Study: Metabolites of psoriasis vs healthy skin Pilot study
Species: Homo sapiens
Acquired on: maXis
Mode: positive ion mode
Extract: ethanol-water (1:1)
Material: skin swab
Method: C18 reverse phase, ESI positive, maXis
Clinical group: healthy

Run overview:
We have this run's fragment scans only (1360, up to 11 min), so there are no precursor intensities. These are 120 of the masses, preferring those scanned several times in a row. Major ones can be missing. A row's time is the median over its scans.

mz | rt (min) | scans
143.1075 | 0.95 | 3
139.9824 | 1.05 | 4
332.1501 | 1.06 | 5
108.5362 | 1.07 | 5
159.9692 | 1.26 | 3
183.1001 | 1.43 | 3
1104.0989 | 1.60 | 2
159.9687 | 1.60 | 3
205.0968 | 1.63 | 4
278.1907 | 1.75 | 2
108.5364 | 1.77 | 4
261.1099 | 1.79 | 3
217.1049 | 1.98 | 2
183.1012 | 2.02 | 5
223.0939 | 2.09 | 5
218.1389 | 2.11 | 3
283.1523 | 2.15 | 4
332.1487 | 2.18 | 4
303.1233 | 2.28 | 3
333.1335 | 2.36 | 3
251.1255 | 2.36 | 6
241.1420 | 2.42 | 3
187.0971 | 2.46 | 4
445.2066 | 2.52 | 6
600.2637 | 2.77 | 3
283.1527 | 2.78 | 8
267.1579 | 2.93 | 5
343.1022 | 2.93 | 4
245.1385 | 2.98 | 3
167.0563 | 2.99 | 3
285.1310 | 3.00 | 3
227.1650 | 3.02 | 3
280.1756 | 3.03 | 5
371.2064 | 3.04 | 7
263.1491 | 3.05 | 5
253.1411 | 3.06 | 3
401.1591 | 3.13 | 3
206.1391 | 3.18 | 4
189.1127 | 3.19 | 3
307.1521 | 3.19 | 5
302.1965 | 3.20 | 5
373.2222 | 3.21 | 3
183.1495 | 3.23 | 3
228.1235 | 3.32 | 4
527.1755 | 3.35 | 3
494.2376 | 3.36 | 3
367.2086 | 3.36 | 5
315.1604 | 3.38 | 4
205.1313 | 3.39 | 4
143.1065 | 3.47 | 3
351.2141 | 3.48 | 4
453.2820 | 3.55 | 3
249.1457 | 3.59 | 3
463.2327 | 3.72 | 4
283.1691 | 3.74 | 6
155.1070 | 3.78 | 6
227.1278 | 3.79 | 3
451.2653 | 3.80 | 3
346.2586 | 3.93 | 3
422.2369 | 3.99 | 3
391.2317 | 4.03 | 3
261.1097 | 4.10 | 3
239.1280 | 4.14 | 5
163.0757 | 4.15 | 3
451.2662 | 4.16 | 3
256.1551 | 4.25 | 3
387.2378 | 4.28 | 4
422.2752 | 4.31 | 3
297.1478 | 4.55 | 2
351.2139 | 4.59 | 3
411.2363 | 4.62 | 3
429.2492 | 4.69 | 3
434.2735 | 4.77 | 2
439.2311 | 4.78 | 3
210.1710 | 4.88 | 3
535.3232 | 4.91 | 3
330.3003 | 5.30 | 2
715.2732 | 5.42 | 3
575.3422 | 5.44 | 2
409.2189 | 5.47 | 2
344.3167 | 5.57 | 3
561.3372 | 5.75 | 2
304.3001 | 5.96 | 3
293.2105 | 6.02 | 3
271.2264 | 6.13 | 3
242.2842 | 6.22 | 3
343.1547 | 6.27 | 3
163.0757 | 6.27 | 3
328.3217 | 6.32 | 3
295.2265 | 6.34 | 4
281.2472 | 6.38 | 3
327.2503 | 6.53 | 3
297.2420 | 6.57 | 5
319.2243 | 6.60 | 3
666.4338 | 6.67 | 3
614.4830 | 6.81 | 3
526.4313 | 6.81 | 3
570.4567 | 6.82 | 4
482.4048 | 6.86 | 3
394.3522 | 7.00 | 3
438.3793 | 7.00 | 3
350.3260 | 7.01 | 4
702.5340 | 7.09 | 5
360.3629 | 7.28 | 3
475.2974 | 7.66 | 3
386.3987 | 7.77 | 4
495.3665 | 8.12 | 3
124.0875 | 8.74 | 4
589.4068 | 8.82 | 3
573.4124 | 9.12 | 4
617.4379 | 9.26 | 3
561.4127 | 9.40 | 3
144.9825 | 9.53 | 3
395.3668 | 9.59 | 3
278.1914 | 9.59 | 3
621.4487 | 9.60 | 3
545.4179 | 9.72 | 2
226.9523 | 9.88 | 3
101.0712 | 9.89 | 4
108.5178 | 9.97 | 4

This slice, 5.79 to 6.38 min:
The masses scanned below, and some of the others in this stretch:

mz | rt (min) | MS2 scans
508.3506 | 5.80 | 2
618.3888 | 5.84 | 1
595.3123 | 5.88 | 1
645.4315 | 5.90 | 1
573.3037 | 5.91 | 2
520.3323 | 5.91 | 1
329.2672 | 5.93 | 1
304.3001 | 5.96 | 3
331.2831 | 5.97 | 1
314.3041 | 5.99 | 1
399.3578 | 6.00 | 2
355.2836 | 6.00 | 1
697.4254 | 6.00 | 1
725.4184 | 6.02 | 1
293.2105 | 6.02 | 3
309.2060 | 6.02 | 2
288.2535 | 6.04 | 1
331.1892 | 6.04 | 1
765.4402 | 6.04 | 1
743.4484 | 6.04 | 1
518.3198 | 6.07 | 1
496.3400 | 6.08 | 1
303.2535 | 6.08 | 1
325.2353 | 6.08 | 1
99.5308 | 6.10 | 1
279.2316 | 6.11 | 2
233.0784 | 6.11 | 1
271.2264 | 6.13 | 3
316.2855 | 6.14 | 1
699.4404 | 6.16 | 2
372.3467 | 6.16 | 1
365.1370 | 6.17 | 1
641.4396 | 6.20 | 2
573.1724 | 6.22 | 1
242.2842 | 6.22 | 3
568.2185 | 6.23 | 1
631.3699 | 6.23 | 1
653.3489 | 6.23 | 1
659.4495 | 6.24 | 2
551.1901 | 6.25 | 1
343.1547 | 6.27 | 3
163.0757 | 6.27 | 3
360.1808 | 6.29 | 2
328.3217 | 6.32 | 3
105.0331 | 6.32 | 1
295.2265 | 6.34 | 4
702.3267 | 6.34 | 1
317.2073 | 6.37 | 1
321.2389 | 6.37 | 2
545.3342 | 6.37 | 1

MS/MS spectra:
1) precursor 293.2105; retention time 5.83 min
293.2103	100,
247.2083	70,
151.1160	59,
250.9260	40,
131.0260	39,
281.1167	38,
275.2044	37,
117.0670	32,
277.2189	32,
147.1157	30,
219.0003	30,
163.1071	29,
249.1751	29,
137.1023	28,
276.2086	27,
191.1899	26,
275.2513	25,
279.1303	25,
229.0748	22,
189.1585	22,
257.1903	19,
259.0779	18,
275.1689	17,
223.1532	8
Tentative composition C18H29O3+. A better scan would help confirm this. Much of the strong signal is not assigned to this ion.

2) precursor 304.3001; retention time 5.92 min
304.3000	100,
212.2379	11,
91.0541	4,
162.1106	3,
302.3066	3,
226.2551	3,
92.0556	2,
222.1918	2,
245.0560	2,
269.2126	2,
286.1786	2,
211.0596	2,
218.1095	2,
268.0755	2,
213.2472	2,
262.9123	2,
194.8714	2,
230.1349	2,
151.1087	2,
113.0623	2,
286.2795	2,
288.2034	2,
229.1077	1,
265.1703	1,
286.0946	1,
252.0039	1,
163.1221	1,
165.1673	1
Composition C21H38N+; not identified further.

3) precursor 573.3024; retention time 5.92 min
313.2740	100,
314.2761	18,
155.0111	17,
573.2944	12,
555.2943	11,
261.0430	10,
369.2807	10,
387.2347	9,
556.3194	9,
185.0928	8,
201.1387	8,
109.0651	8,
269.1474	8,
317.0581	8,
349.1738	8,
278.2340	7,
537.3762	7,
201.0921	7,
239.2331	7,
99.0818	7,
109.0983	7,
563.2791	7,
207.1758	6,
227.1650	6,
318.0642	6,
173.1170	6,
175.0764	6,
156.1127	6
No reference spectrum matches. Formula: undetermined. Fragments with one fitting formula: 156.1127 C7H14N3O+, 109.0651 C7H9O+.

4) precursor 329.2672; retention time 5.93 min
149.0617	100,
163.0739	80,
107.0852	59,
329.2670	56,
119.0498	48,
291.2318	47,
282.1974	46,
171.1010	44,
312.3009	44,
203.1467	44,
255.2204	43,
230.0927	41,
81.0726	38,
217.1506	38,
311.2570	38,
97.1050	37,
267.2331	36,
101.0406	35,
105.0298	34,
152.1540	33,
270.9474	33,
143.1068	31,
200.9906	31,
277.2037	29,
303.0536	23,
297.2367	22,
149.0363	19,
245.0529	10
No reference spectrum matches. Formula: undetermined. Precursor loses H2O to 311.2570. Fragments with one fitting formula: 143.1068 C8H15O2+, 107.0852 C8H11+.

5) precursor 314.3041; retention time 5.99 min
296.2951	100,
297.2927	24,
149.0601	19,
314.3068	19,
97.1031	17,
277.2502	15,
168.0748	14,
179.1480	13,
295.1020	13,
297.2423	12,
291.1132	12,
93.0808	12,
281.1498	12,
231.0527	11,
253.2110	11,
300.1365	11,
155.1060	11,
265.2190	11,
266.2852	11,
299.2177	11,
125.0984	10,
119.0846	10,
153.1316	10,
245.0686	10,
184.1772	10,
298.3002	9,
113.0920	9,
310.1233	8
Composition C19H40NO2+; not identified further. A better scan would help confirm this. Much of the strong signal is not assigned to this ion.

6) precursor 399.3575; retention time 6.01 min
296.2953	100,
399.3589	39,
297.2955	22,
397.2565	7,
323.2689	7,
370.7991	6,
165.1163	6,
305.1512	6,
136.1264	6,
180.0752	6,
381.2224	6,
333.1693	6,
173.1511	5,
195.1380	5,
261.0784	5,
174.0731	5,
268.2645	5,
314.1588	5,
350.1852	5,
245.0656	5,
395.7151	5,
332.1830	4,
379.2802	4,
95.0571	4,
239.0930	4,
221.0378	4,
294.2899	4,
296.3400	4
Tentative composition C23H47N2O3+. A better scan would help confirm this. Confidence 0.70.
Peak assignments: 195.1380 = C12H19O2+; 268.2645 = C17H34NO+; 296.2953 = C19H38NO+; 399.3589 = C23H47N2O3+ precursor
Ranked candidates for C23H46N2O3 [M+H]+: 31% pendecamaine, CCCCCCCCCCCCCCCC(=O)NCCC[N+](C)(C)CC(=O)[O-]; 69% not listed

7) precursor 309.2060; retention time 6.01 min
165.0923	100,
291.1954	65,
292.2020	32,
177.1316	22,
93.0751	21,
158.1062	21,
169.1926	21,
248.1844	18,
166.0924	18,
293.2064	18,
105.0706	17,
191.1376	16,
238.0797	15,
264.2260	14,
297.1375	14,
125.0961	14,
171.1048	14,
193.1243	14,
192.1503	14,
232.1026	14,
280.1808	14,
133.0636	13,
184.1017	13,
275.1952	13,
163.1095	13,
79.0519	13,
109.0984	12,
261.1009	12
Tentative composition C18H29O4+. Much of the strong signal is not assigned to this ion.

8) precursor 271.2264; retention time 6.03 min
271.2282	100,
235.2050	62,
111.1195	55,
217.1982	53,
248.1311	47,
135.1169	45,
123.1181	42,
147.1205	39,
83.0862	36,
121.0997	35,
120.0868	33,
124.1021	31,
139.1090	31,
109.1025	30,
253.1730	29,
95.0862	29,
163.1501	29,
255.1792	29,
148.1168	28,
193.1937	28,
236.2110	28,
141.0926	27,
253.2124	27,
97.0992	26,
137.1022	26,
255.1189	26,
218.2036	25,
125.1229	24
Tentative composition C16H31O3+. Much of the strong signal is not assigned to this ion.

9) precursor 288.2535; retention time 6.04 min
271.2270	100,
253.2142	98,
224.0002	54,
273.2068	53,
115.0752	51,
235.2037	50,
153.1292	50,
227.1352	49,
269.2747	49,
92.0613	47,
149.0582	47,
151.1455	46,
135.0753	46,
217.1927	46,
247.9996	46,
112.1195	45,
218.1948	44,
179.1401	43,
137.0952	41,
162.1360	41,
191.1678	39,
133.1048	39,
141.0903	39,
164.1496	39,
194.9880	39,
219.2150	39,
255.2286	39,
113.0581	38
Composition C16H34NO3+; not identified further. Much of the strong signal is not assigned to this ion.

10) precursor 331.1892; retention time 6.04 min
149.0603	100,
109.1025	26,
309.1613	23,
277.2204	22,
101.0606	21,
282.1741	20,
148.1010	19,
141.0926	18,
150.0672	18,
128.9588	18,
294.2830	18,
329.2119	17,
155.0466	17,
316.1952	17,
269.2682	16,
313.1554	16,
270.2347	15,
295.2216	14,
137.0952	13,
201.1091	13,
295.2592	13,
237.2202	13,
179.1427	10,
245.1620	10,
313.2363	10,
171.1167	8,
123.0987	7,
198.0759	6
Tentative composition C18H28NaO4+. Another ion of the same compound would help confirm this.

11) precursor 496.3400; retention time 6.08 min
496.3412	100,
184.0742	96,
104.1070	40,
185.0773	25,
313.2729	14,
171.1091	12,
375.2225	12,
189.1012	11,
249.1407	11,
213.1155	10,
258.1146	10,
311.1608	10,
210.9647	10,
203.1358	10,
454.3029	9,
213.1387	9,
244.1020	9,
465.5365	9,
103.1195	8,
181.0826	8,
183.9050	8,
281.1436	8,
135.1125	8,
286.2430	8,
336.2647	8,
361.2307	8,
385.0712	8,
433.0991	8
lysophosphatidylcholine; LPC 16:0; C24H50NO7P; [M+H]+.
Peak assignments: 104.1070 = C5H14NO+; 184.0742 = C5H15NO4P+; 213.1155 = C14H15NO+•; 311.1608 = C13H28O6P+; 313.2729 = C19H37O3+; 336.2647 = C17H39NO3P+; 496.3412 = C24H51NO7P+ precursor

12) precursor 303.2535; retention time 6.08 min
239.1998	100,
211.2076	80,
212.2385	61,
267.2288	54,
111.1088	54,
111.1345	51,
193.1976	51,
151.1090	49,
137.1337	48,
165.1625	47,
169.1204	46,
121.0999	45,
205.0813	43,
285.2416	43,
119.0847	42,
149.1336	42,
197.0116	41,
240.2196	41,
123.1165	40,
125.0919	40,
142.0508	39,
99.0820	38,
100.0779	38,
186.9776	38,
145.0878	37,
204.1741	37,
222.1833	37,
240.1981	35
Composition C17H35O4+; not identified further. Much of the strong signal is not assigned to this ion.

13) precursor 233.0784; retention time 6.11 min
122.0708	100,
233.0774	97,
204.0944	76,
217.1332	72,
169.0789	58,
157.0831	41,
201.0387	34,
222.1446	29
Tentative composition C11H14NaO4+.

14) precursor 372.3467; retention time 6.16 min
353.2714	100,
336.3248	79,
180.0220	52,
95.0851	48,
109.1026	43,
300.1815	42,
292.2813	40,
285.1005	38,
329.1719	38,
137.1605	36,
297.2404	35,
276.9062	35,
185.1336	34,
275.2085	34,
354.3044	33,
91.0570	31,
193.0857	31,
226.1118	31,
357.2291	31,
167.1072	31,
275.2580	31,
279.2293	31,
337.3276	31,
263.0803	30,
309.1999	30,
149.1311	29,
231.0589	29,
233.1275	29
Composition C22H46NO3+; not identified further. A better scan would help confirm this. Much of the strong signal is not assigned to this ion.

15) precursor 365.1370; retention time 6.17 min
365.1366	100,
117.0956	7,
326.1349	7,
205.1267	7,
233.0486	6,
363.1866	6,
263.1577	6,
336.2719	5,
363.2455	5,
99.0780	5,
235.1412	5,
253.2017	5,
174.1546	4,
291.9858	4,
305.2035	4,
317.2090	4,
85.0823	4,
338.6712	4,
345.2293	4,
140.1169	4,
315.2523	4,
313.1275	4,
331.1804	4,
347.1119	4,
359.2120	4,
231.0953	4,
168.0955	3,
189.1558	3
Composition C20H22NaO5+; not identified further. Another ion of the same compound would help confirm this.

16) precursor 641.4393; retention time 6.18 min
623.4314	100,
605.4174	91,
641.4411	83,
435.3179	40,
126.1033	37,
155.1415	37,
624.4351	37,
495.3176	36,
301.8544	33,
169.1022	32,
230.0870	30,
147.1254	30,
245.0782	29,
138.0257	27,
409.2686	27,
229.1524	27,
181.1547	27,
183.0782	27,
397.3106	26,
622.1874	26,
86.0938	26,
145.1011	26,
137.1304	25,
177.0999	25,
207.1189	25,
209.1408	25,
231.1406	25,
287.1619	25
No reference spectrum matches. Formula: undetermined. Precursor loses 2 H2O to 605.4174. Fragments with one fitting formula: 145.1011 C11H13+.

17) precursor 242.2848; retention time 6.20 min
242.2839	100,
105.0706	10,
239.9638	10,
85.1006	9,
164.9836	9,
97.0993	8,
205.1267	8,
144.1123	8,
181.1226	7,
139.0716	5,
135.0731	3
Composition C16H36N+; not identified further.

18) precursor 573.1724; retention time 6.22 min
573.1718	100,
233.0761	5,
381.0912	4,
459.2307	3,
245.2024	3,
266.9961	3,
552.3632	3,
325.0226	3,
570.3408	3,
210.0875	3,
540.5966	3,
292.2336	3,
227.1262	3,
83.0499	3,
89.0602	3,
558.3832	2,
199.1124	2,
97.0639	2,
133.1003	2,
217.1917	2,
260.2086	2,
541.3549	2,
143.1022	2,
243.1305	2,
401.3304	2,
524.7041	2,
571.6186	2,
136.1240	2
Composition C30H30NaO10+; not identified further. Another ion of the same compound would help confirm this.

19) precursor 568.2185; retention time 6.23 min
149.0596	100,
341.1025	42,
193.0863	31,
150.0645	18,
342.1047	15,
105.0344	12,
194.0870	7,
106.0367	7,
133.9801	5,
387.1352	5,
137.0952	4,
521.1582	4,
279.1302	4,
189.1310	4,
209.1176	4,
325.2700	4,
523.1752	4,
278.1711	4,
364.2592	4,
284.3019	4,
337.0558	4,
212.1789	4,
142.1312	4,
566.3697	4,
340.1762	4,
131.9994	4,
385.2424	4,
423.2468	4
C30H34NO10+; most likely C30H30O10 as [M+NH4]+. No structure assigned. Confidence 0.92. Likely class: Benzene and substituted derivatives.
Peak assignments: 105.0344 = C7H5O+; 137.0952 = C9H13O+; 149.0596 = C9H9O2+; 193.0863 = C11H13O3+; 209.1176 = C12H17O3+; 341.1025 = C19H17O6+
Ranked candidates for C30H30O10 [M+NH4]+: 15% O=C(OCCOCCOC(=O)c1ccccc1C(=O)OCCOCCOC(=O)c1ccccc1)c1ccccc1 (in silico); 6% O=C(OCCOCCOC(=O)c1ccc(C(=O)OCCOCCOC(=O)c2ccccc2)cc1)c1ccccc1 (in silico); 79% not listed

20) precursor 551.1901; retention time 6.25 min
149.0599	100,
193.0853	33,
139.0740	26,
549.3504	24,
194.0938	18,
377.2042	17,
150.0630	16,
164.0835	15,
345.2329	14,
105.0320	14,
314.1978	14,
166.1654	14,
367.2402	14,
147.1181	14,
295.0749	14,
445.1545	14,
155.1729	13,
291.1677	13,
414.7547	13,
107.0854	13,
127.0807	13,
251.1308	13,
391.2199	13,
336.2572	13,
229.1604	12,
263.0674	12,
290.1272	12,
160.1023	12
Tentative composition C30H31O10+. Another ion of the same compound would help confirm this. Much of the strong signal is not assigned to this ion.

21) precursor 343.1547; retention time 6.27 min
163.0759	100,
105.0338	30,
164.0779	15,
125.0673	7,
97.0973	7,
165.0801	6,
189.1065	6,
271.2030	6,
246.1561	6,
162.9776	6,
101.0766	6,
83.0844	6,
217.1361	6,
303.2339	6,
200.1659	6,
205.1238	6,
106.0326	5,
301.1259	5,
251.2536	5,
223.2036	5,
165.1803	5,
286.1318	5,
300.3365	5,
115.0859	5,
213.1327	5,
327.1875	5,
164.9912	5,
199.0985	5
Likely Di(propylene glycol) dibenzoate, CC(COCC(C)OC(=O)c1ccccc1)OC(=O)c1ccccc1 or a close isomer (C20H22O5, [M+H]+). Confidence 0.74. Likely class: Benzene and substituted derivatives.
Peak assignments: 105.0338 = C7H5O+; 163.0759 = C10H11O2+
Ranked candidates for C20H22O5 [M+H]+: 43% Di(propylene glycol) dibenzoate, CC(COCC(C)OC(=O)c1ccccc1)OC(=O)c1ccccc1; 7% 2-(2-benzoyloxypropoxy)propyl benzoate, CC(COC(=O)c1ccccc1)OCC(C)OC(=O)c1ccccc1; 5% 3-(3-benzoyloxypropoxy)propyl benzoate, O=C(OCCCOCCCOC(=O)c1ccccc1)c1ccccc1; 45% not listed

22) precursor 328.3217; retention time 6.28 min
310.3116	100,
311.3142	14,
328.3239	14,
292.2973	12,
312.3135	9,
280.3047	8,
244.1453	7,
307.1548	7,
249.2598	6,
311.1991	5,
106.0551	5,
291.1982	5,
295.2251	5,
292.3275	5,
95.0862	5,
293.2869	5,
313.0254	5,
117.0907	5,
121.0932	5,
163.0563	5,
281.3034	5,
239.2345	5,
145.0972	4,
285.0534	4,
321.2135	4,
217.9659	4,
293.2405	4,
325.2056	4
C20H42NO2+; most likely C20H41NO2 as [M+H]+. No structure assigned. Confidence 0.76.
Peak assignments: 95.0862 = C7H11+; 117.0907 = C6H13O2+; 310.3116 = C20H40NO+; 328.3239 = C20H42NO2+ precursor
Ranked candidates for C20H41NO2 [M+H]+: 12% N,N-Dimethylsphingosine, CCCCCCCCCCCCCC=CC(O)C(CO)N(C)C; 88% not listed

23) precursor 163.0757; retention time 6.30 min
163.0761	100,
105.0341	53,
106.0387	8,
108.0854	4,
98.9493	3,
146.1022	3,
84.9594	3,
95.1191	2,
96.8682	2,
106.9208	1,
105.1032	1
Composition C10H11O2+; not identified further. Possibly formed in the source. Confidence 0.96.
Peak assignments: 105.0341 = C7H5O+; 163.0761 = C10H11O2+ precursor

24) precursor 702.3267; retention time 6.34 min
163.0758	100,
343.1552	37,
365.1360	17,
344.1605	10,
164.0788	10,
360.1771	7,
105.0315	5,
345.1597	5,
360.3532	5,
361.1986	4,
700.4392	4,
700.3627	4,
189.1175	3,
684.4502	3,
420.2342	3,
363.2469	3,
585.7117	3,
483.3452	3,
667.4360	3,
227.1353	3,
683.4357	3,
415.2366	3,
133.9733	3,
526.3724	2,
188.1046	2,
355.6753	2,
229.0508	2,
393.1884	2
Elutes with scan 21, and the two masses fit one molecule, C20H22O5, as [M+H]+ there and [2M+NH4]+ here. Tentatively Di(propylene glycol) dibenzoate, CC(COCC(C)OC(=O)c1ccccc1)OC(=O)c1ccccc1 or a related isomer (C20H22O5, [2M+NH4]+). Another ion of the same compound would help confirm this. Confidence 0.65.
Peak assignments: 163.0758 = C10H11O2+; 343.1552 = C20H23O5+

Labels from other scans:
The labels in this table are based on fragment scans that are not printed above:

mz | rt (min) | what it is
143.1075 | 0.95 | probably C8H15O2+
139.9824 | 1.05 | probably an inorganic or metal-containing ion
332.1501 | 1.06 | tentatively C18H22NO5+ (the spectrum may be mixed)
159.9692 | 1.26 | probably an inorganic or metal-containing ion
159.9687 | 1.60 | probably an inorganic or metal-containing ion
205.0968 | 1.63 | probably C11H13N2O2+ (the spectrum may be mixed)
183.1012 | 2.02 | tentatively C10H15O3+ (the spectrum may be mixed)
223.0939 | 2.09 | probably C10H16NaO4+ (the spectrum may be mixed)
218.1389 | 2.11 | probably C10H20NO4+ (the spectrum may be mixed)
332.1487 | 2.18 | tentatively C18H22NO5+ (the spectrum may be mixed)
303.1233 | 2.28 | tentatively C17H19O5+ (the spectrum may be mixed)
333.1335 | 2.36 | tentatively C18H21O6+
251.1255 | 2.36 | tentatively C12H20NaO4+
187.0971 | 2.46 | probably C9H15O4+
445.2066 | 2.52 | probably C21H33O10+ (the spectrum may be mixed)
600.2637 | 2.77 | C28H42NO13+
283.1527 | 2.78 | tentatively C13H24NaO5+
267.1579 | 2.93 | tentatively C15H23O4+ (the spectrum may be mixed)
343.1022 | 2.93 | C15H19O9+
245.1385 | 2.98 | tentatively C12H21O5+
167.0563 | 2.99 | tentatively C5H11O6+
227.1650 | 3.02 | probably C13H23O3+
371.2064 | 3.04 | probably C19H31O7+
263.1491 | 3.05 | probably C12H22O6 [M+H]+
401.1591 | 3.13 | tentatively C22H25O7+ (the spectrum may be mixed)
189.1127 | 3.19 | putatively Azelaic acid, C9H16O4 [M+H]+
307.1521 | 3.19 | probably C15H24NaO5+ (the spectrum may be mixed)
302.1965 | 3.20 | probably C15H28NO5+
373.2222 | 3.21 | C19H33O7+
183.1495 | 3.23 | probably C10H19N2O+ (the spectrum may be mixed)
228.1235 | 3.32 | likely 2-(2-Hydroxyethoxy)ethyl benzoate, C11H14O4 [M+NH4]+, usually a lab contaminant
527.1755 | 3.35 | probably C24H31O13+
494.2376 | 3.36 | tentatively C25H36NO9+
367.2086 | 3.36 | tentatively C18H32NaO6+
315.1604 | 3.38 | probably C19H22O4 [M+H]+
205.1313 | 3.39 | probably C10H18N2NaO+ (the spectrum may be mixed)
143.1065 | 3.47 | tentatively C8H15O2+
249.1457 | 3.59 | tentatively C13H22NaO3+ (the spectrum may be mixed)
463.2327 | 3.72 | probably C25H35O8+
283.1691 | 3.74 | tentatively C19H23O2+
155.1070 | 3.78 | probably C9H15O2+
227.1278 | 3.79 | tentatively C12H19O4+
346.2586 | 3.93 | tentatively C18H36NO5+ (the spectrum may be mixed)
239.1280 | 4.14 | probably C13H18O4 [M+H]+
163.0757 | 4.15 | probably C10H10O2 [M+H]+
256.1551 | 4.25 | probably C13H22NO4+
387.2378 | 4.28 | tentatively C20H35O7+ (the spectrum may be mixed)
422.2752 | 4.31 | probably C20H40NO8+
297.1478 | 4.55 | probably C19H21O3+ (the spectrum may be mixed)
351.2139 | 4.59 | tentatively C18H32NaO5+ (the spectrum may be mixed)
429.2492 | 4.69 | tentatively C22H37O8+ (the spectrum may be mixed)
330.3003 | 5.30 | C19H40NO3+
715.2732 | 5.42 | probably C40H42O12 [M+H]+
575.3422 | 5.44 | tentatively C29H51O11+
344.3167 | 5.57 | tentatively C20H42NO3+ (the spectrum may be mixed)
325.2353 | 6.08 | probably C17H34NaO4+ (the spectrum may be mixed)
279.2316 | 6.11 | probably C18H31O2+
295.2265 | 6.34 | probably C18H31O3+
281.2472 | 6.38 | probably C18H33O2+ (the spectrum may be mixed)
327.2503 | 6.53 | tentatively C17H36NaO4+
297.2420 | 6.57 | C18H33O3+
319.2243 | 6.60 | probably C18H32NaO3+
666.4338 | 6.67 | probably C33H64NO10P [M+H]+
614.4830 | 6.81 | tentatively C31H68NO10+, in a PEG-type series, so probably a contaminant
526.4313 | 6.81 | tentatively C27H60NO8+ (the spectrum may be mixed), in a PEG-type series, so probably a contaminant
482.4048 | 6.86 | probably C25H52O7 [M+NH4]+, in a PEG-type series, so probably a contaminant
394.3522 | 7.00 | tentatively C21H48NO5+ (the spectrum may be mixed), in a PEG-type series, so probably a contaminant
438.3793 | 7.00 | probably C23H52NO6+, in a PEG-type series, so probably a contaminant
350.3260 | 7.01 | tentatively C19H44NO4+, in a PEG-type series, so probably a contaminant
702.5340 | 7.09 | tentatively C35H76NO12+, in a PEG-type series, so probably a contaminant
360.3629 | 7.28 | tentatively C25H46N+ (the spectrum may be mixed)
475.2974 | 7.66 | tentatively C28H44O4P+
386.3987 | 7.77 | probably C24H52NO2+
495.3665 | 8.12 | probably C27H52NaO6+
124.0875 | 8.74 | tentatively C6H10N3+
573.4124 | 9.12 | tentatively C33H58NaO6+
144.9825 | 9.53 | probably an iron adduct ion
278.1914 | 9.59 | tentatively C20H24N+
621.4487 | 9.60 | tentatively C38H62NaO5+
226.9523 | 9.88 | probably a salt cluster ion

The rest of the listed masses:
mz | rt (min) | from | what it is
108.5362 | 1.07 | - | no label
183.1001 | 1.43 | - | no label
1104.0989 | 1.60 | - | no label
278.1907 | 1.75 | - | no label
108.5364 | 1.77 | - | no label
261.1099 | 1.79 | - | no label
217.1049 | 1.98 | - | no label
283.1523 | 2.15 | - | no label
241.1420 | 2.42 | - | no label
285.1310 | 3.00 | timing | probably [M+Na]+ of the molecule that gives 263.1491 (C12H22O6)
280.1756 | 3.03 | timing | probably [M+NH4]+ of the molecule that gives 263.1491 (C12H22O6)
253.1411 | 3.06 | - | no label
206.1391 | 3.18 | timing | probably [M+NH4]+ of the molecule that gives 189.1127 (putatively Azelaic acid)
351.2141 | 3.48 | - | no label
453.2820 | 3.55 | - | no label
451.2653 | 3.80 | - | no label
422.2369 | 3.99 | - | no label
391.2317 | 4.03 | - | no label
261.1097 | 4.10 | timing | probably [M+Na]+ of the molecule that gives 239.1280 (C13H18O4)
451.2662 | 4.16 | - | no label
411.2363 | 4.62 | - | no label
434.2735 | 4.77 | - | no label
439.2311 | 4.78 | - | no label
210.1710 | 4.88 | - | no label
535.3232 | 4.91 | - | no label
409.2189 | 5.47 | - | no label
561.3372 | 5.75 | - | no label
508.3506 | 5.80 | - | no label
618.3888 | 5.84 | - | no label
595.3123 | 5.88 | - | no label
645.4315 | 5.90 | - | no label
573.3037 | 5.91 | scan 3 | no label
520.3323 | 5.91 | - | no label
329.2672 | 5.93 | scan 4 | no label
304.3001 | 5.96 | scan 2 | probably C21H38N+
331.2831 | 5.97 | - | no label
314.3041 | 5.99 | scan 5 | probably C19H40NO2+ (the spectrum may be mixed)
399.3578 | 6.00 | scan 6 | tentatively C23H47N2O3+
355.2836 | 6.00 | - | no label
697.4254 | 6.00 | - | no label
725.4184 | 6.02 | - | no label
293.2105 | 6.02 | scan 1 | tentatively C18H29O3+ (the spectrum may be mixed)
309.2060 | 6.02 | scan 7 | tentatively C18H29O4+ (the spectrum may be mixed)
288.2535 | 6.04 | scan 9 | probably C16H34NO3+ (the spectrum may be mixed)
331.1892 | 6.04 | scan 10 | tentatively C18H28NaO4+
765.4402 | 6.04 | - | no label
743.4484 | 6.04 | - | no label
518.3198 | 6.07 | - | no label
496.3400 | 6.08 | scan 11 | LPC 16:0, C24H50NO7P [M+H]+
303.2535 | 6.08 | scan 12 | probably C17H35O4+ (the spectrum may be mixed)
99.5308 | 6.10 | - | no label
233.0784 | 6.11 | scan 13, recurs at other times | tentatively C11H14NaO4+ (perhaps background, or a peak's tail)
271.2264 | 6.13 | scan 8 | tentatively C16H31O3+ (the spectrum may be mixed)
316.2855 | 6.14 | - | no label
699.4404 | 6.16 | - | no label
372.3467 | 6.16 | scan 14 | probably C22H46NO3+ (the spectrum may be mixed)
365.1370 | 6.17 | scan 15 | probably C20H22NaO5+
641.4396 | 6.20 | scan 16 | no label
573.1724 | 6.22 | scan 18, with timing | probably [M+Na]+ of the molecule that gives 568.2185 (C30H30O10)
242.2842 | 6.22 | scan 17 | probably C16H36N+
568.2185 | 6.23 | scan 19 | probably C30H30O10 [M+NH4]+
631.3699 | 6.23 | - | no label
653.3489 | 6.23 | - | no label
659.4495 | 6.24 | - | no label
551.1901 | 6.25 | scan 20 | tentatively C30H31O10+ (the spectrum may be mixed)
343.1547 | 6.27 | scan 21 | likely Di(propylene glycol) dibenzoate or an isomer, C20H22O5 [M+H]+, usually a lab contaminant
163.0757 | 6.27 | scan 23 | C10H11O2+
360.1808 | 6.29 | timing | probably [M+NH4]+ of the molecule that gives 343.1547 (likely Di(propylene glycol) dibenzoate or an isomer), usually a lab contaminant
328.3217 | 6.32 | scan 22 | probably C20H41NO2 [M+H]+
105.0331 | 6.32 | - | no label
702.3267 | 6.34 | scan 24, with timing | probably [2M+NH4]+ of the molecule that gives 343.1547 (likely Di(propylene glycol) dibenzoate or an isomer), usually a lab contaminant
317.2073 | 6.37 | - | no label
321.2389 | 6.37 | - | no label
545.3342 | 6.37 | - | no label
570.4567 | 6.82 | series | probably a PEG-type polymer or detergent, one of a series with steps of C2H4O
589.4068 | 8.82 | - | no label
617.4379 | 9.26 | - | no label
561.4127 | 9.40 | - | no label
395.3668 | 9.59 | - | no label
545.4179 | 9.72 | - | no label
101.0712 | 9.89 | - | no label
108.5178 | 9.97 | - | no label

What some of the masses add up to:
- At 3.05 min, 3 masses probably come from one molecule, C12H22O6: 263.1491 [M+H]+, 285.1310 [M+Na]+ and 280.1756 [M+NH4]+.
- At 3.19 min, 2 masses probably come from one molecule, putatively Azelaic acid (C9H16O4): 189.1127 [M+H]+ and 206.1391 [M+NH4]+.
- At 4.14 min, 2 masses probably come from one molecule, C13H18O4: 239.1280 [M+H]+ and 261.1097 [M+Na]+.
- At 6.23 min, 2 masses probably come from one molecule, C30H30O10: 568.2185 [M+NH4]+ and 573.1724 [M+Na]+.
- At 6.27 min, 3 masses probably come from one molecule, likely Di(propylene glycol) dibenzoate or an isomer (C20H22O5), usually a lab contaminant: 343.1547 [M+H]+, 360.1808 [M+NH4]+ and 702.3267 [2M+NH4]+.